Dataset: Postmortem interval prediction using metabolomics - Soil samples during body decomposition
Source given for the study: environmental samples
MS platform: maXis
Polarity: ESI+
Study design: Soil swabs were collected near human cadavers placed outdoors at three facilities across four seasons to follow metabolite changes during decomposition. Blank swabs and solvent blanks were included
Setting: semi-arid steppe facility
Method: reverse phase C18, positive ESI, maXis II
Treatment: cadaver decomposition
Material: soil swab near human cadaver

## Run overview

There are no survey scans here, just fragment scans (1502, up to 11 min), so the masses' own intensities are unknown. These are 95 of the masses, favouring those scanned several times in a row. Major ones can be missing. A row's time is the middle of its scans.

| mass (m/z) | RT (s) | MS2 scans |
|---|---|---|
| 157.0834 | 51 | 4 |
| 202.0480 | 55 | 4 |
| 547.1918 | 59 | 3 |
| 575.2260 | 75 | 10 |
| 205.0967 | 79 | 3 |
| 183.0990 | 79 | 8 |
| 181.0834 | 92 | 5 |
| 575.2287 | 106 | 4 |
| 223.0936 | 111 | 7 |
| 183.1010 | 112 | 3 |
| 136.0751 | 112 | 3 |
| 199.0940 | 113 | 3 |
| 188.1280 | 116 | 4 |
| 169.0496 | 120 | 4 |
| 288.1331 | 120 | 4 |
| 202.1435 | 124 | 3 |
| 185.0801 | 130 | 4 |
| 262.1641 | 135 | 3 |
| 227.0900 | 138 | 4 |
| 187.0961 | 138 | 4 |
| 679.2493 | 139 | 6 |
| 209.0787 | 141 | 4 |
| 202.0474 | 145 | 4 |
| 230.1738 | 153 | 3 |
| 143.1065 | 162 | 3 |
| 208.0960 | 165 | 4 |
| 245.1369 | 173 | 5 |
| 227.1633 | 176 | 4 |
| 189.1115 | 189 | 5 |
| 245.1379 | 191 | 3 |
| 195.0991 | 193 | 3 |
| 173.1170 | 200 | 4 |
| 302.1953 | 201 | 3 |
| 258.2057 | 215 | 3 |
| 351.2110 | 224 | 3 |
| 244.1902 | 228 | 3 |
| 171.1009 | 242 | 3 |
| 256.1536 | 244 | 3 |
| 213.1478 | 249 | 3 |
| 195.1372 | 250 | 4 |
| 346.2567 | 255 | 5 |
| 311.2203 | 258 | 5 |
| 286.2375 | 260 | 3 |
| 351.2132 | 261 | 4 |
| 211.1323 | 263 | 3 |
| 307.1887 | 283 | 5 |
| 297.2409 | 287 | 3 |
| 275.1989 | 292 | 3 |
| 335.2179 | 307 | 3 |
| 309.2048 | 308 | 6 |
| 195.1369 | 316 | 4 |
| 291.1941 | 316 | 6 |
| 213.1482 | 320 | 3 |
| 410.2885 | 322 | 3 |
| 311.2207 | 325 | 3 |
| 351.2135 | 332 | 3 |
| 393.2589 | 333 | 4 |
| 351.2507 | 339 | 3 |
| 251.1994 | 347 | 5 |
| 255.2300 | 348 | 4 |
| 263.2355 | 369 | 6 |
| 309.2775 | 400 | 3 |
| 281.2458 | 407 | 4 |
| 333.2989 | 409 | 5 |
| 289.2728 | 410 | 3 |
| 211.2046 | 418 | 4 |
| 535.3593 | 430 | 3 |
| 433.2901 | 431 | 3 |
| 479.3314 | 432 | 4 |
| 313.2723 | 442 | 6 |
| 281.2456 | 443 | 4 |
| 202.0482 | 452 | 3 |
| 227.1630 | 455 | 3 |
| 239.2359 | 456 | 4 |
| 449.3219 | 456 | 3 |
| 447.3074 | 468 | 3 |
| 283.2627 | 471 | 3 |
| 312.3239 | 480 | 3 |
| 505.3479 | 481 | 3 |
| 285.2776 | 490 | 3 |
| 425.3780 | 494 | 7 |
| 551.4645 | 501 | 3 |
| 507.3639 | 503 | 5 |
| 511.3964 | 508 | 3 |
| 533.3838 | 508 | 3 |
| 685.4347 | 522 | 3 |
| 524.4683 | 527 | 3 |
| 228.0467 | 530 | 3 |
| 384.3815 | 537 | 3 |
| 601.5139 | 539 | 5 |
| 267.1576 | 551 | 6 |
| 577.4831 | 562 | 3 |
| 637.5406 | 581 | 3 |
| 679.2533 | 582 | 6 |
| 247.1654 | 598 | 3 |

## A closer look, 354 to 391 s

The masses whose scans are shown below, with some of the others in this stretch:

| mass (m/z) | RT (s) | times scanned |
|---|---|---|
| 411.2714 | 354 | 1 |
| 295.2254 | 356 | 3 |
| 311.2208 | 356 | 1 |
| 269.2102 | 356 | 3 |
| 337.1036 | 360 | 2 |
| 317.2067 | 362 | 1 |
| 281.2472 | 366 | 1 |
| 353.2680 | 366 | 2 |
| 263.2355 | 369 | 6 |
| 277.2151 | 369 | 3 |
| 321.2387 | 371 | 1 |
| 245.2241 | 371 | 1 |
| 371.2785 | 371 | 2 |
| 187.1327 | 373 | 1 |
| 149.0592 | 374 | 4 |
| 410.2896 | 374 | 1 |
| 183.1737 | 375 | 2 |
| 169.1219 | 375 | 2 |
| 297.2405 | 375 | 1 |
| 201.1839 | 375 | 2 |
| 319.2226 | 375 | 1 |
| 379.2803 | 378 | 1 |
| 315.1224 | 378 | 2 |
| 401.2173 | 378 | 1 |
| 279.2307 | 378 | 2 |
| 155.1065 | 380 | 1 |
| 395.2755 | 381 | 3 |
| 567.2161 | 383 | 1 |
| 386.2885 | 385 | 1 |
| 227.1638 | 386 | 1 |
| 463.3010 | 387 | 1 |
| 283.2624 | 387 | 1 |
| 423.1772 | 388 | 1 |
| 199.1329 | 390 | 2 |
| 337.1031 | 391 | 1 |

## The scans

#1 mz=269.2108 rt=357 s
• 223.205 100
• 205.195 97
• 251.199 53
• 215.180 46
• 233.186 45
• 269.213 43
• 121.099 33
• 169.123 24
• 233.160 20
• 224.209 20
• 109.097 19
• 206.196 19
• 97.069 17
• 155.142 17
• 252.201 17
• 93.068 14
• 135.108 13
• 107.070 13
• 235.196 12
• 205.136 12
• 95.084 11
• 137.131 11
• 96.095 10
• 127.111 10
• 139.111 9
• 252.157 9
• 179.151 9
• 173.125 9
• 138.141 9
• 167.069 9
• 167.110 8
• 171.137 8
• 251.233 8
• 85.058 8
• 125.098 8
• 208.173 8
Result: Ion formula C16H29O3+; adduct and structure open.
Peak formulas, by exact mass:
- 269.213 precursor
- 251.199 C16H27O2+ loss of H2O
- 223.205 C15H27O+ loss of CH2O2
- 215.180 C16H23+ loss of 3 H2O
- 205.195 C15H25+ loss of CH2O2 + H2O
- 171.137 C10H19O2+ loss of C6H10O
- 169.123 C10H17O2+
- 155.142 C10H19O+
- 139.111 C9H15O+
- 137.131 C10H17+
- 127.111 C8H15O+
- 125.098 C8H13O+
- 107.070 C4H11O3+
- 95.084 C7H11+

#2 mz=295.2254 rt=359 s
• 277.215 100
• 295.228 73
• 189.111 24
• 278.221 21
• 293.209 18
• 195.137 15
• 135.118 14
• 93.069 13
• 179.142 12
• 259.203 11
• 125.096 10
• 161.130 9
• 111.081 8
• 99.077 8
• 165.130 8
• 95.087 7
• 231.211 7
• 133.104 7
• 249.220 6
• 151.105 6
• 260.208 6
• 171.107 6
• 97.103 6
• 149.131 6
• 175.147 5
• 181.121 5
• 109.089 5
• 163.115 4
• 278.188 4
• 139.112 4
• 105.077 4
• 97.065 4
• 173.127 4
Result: Ion formula C18H31O3+; adduct and structure open. Class: Fatty Acyls.
Peak formulas, by exact mass:
- 295.228 precursor
- 277.215 C18H29O2+ loss of H2O
- 259.203 C18H27O+ loss of 2 H2O
- 249.220 C17H29O+ loss of CH2O2
- 231.211 C17H27+ loss of CH2O2 + H2O
- 195.137 C12H19O2+
- 181.121 C11H17O2+
- 179.142 C12H19O+
- 175.147 C13H19+
- 149.131 C11H17+
- 139.112 C9H15O+
- 135.118 C10H15+
- 125.096 C8H13O+
- 111.081 C7H11O+
- 97.065 C6H9O+
- 95.087 C7H11+
- 93.069 C7H9+

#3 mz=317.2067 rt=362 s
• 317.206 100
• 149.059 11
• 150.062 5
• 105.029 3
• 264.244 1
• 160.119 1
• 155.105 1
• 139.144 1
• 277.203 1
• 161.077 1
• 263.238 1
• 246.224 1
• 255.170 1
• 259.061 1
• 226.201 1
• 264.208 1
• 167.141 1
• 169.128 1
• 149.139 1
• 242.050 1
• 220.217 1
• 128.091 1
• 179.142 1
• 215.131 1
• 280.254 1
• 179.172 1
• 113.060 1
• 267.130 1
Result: Ion formula C18H30NaO3+; adduct and structure open. This ion alone may not settle the call.
Peak formulas, by exact mass:
- 317.206 precursor
- 255.170 C16H24NaO+ loss of C2H6O2
- 167.141 C9H20NaO+
- 149.059 C9H9O2+
- 113.060 C6H9O2+

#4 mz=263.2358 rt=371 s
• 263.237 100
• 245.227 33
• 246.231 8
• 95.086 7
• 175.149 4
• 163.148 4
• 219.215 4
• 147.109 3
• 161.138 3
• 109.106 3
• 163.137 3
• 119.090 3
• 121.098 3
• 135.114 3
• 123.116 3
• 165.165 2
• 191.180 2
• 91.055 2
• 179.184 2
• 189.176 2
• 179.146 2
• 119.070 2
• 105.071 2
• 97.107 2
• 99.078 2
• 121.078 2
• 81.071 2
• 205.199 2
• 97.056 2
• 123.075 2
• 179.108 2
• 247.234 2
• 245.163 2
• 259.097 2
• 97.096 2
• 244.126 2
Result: Ion formula C18H31O+; adduct and structure open.
Peak formulas, by exact mass:
- 263.237 precursor
- 245.227 C18H29+ loss of H2O
- 191.180 C14H23+ loss of C4H8O
- 175.149 C13H19+ loss of C5H12O
- 165.165 C12H21+ loss of C6H10O
- 163.148 C12H19+
- 123.116 C9H15+
- 105.071 C8H9+
- 95.086 C7H11+
- 91.055 C7H7+
- 81.071 C6H9+

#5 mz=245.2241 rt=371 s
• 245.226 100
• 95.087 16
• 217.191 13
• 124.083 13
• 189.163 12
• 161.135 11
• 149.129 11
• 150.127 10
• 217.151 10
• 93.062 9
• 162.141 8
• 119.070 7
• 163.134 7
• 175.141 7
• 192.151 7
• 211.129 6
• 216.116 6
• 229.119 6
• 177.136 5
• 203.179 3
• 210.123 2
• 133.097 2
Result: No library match. No formula scored well. Neutral losses: C2H4 to 217.191, C3H6 to 203.179, C4H8 to 189.163. Low-mass fragments fit 95.087 C7H11+.

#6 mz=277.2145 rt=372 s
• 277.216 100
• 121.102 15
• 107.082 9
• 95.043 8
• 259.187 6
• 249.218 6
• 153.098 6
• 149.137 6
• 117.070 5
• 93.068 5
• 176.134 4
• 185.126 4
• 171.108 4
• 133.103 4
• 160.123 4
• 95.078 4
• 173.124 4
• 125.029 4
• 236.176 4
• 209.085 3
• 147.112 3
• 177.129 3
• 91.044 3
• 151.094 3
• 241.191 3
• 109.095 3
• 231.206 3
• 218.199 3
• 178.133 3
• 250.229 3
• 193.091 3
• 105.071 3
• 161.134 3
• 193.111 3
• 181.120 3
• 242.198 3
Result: Best ion formula, uncertain: C18H29O2+.

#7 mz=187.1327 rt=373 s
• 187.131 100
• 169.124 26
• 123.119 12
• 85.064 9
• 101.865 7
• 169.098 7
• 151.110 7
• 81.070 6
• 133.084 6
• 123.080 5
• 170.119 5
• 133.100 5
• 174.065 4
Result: Ion C10H19O3+, likely [M+H]+ of C10H18O3; structure open.
Peak formulas, by exact mass:
- 187.131 precursor
- 169.124 C10H17O2+ loss of H2O
- 133.100 C10H13+ loss of 3 H2O
- 133.084 C6H13O3+ loss of C4H6
- 123.080 C8H11O+
- 85.064 C5H9O+
- 81.070 C6H9+
Candidates for C10H18O3 [M+H]+, with the chance of each:
- 10-oxocapric acid, O=CCCCCCCCCC(=O)O 12%
- 4-heptyl-4-hydroxyoxetan-2-one, CCCCCCCC1(O)CC(=O)O1 4%
- none of these 84%

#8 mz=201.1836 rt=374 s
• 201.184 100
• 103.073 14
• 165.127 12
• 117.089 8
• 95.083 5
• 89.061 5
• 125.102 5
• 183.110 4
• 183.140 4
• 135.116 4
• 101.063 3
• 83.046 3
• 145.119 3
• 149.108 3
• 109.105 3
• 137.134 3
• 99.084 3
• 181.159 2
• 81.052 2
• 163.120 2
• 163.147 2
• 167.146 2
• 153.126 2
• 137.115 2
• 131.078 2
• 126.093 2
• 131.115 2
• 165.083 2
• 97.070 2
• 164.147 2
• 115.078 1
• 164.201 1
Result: Ion formula C12H25O2+; adduct and structure open. This scan alone may not settle the call.

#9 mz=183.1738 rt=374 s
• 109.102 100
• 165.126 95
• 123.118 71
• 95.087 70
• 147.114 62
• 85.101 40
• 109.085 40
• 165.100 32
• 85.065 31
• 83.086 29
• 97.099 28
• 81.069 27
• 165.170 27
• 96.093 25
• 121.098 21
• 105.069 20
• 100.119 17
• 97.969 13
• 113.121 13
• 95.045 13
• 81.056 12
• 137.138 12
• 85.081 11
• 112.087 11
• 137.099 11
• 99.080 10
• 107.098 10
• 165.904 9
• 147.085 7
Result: Ion C12H23O+, likely [M+H]+ of C12H22O; structure open.
Peak formulas, by exact mass:
- 123.118 C9H15+ loss of C3H8O
- 109.102 C8H13+ loss of C4H10O
- 99.080 C6H11O+ loss of C6H12
- 97.099 C7H13+ loss of C5H10O
- 95.087 C7H11+ loss of C5H12O
- 85.101 C6H13+ loss of C6H10O
- 85.065 C5H9O+ loss of C7H14
- 83.086 C6H11+
- 81.069 C6H9+

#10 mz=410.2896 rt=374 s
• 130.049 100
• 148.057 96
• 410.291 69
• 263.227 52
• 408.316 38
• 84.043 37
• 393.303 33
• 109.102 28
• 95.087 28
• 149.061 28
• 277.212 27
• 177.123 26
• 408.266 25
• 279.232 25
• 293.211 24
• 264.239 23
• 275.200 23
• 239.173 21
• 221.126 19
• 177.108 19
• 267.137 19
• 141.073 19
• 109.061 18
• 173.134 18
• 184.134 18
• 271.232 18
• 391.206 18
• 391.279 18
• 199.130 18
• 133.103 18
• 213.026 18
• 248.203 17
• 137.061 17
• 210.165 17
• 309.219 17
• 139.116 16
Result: Ion C23H40NO5+, likely [M+H]+ of C23H39NO5; structure open.

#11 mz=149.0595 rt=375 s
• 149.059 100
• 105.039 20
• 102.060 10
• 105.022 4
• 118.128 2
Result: Best ion formula, uncertain: C9H9O2+. This scan alone may not settle the call.

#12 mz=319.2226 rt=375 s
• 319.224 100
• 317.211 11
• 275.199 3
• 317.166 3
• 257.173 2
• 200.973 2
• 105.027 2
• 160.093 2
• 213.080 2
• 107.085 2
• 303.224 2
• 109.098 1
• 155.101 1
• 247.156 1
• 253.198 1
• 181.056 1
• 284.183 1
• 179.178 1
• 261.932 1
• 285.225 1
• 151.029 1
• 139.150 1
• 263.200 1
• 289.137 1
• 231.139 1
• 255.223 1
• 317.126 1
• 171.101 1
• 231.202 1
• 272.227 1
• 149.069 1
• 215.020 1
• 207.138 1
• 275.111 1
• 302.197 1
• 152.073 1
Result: Ion formula C18H32NaO3+; adduct and structure open. This ion alone may not settle the call.

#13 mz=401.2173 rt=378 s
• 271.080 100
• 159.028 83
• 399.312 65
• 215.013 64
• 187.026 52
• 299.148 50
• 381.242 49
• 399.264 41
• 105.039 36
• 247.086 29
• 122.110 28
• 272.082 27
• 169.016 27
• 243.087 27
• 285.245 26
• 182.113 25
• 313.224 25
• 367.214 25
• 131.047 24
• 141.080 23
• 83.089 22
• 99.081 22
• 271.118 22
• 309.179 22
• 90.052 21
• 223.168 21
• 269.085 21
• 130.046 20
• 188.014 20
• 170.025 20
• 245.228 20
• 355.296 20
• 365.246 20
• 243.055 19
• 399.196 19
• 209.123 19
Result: Ion formula C20H33O8+; adduct and structure open. This scan alone may not settle the call.

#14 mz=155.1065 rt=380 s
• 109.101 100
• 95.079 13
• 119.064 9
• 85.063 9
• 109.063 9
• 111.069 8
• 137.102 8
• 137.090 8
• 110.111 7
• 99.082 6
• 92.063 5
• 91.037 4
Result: Ion C9H15O2+, likely [M+H]+ of C9H14O2; structure open.
Peak formulas, by exact mass:
- 109.101 C8H13+ loss of CH2O2
- 99.082 C6H11O+ loss of C3H4O
- 85.063 C5H9O+ loss of C4H6O

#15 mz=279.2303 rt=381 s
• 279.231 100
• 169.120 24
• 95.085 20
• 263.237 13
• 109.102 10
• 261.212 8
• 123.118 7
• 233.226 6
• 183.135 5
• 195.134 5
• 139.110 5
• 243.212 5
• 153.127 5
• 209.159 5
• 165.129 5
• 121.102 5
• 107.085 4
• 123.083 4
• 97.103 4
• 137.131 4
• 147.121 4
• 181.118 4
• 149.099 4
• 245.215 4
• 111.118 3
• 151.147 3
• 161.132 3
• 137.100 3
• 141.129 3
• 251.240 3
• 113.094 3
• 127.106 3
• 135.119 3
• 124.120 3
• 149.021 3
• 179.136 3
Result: Ion formula C18H31O2+; adduct and structure open.

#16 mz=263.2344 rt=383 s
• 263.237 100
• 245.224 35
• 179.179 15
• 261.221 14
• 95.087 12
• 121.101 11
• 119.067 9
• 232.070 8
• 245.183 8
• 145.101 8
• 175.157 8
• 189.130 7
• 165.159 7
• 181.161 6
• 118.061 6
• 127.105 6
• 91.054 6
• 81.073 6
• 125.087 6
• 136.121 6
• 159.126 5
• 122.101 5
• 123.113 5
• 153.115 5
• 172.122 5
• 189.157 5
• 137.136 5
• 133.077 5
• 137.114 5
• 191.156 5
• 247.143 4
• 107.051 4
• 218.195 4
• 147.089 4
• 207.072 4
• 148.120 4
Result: Ion formula C18H31O+; adduct and structure open. This scan alone may not settle the call.

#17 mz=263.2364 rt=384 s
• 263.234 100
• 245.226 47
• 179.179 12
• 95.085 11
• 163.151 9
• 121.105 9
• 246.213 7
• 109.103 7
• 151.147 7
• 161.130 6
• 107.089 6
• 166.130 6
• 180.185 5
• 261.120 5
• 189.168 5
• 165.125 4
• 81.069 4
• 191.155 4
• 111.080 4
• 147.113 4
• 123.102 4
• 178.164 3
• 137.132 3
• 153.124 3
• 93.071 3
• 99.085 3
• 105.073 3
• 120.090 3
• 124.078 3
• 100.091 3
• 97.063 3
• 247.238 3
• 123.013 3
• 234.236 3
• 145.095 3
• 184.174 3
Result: Ion formula C18H31O+; adduct and structure open.
Peak formulas, by exact mass:
- 245.226 C18H29+ loss of H2O
- 179.179 C13H23+ loss of C5H8O
- 151.147 C11H19+
- 137.132 C10H17+
- 111.080 C7H11O+
- 97.063 C6H9O+
- 95.085 C7H11+
- 93.071 C7H9+
- 81.069 C6H9+

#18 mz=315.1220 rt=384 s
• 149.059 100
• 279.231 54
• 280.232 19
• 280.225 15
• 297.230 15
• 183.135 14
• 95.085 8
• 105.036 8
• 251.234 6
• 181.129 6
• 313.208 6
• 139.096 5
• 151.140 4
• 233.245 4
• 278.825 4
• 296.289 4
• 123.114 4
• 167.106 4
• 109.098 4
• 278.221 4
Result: Best ion formula, uncertain: C18H19O5+. This scan alone may not settle the call. Some main peaks are unassigned, so the spectrum may be mixed.

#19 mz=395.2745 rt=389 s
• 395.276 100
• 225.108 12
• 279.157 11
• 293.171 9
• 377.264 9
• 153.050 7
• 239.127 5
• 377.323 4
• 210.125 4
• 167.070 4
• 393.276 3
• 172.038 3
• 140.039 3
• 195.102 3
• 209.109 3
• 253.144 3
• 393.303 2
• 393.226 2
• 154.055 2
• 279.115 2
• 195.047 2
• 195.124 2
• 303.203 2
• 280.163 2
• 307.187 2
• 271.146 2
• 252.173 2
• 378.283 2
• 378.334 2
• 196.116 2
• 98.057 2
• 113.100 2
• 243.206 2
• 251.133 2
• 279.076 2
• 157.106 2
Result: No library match. Candidate ion formulas, none certain: C18H39N2O7+, score 0.28. Neutral losses: H2O to 377.264.

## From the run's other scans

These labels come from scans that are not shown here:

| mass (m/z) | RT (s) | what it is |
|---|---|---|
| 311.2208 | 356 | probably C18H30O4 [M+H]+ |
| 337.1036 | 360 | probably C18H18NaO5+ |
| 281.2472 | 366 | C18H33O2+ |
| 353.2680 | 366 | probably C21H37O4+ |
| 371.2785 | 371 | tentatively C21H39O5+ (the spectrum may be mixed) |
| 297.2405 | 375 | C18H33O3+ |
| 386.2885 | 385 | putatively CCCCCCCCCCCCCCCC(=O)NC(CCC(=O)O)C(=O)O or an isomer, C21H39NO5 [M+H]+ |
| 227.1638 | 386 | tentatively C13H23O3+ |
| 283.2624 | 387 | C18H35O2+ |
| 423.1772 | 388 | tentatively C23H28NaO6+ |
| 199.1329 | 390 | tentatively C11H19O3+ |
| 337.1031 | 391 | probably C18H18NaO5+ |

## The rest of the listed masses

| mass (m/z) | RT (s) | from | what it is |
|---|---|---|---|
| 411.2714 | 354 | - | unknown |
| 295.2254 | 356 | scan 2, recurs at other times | C18H31O3+ (perhaps background, or a peak's tail) |
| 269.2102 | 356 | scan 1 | C16H29O3+ |
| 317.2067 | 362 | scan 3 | probably C18H30NaO3+ |
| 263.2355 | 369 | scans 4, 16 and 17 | C18H31O+ |
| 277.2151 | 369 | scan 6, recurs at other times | tentatively C18H29O2+ (perhaps background, or a peak's tail) |
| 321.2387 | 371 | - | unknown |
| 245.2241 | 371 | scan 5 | unknown |
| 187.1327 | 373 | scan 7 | probably C10H18O3 [M+H]+ |
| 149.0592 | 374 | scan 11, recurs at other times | tentatively C9H9O2+ (perhaps background, or a peak's tail) |
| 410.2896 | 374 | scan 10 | probably C23H39NO5 [M+H]+ |
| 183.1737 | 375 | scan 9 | probably C12H22O [M+H]+ |
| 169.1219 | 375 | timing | probably [M+H-H2O]+ of the molecule that gives 187.1327 (C10H18O3) |
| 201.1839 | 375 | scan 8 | probably C12H25O2+ |
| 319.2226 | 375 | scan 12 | probably C18H32NaO3+ |
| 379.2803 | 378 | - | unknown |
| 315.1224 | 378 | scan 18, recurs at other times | tentatively C18H19O5+ (the spectrum may be mixed) (perhaps background, or a peak's tail) |
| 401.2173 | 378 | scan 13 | probably C20H33O8+ |
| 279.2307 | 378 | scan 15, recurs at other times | probably C18H31O2+ (perhaps background, or a peak's tail) |
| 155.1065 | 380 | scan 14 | probably C9H14O2 [M+H]+ |
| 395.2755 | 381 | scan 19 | unknown |
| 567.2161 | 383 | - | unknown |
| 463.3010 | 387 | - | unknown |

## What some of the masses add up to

- At 373 s, 2 masses probably come from one molecule, C10H18O3: 187.1327 [M+H]+ and 169.1219 [M+H-H2O]+.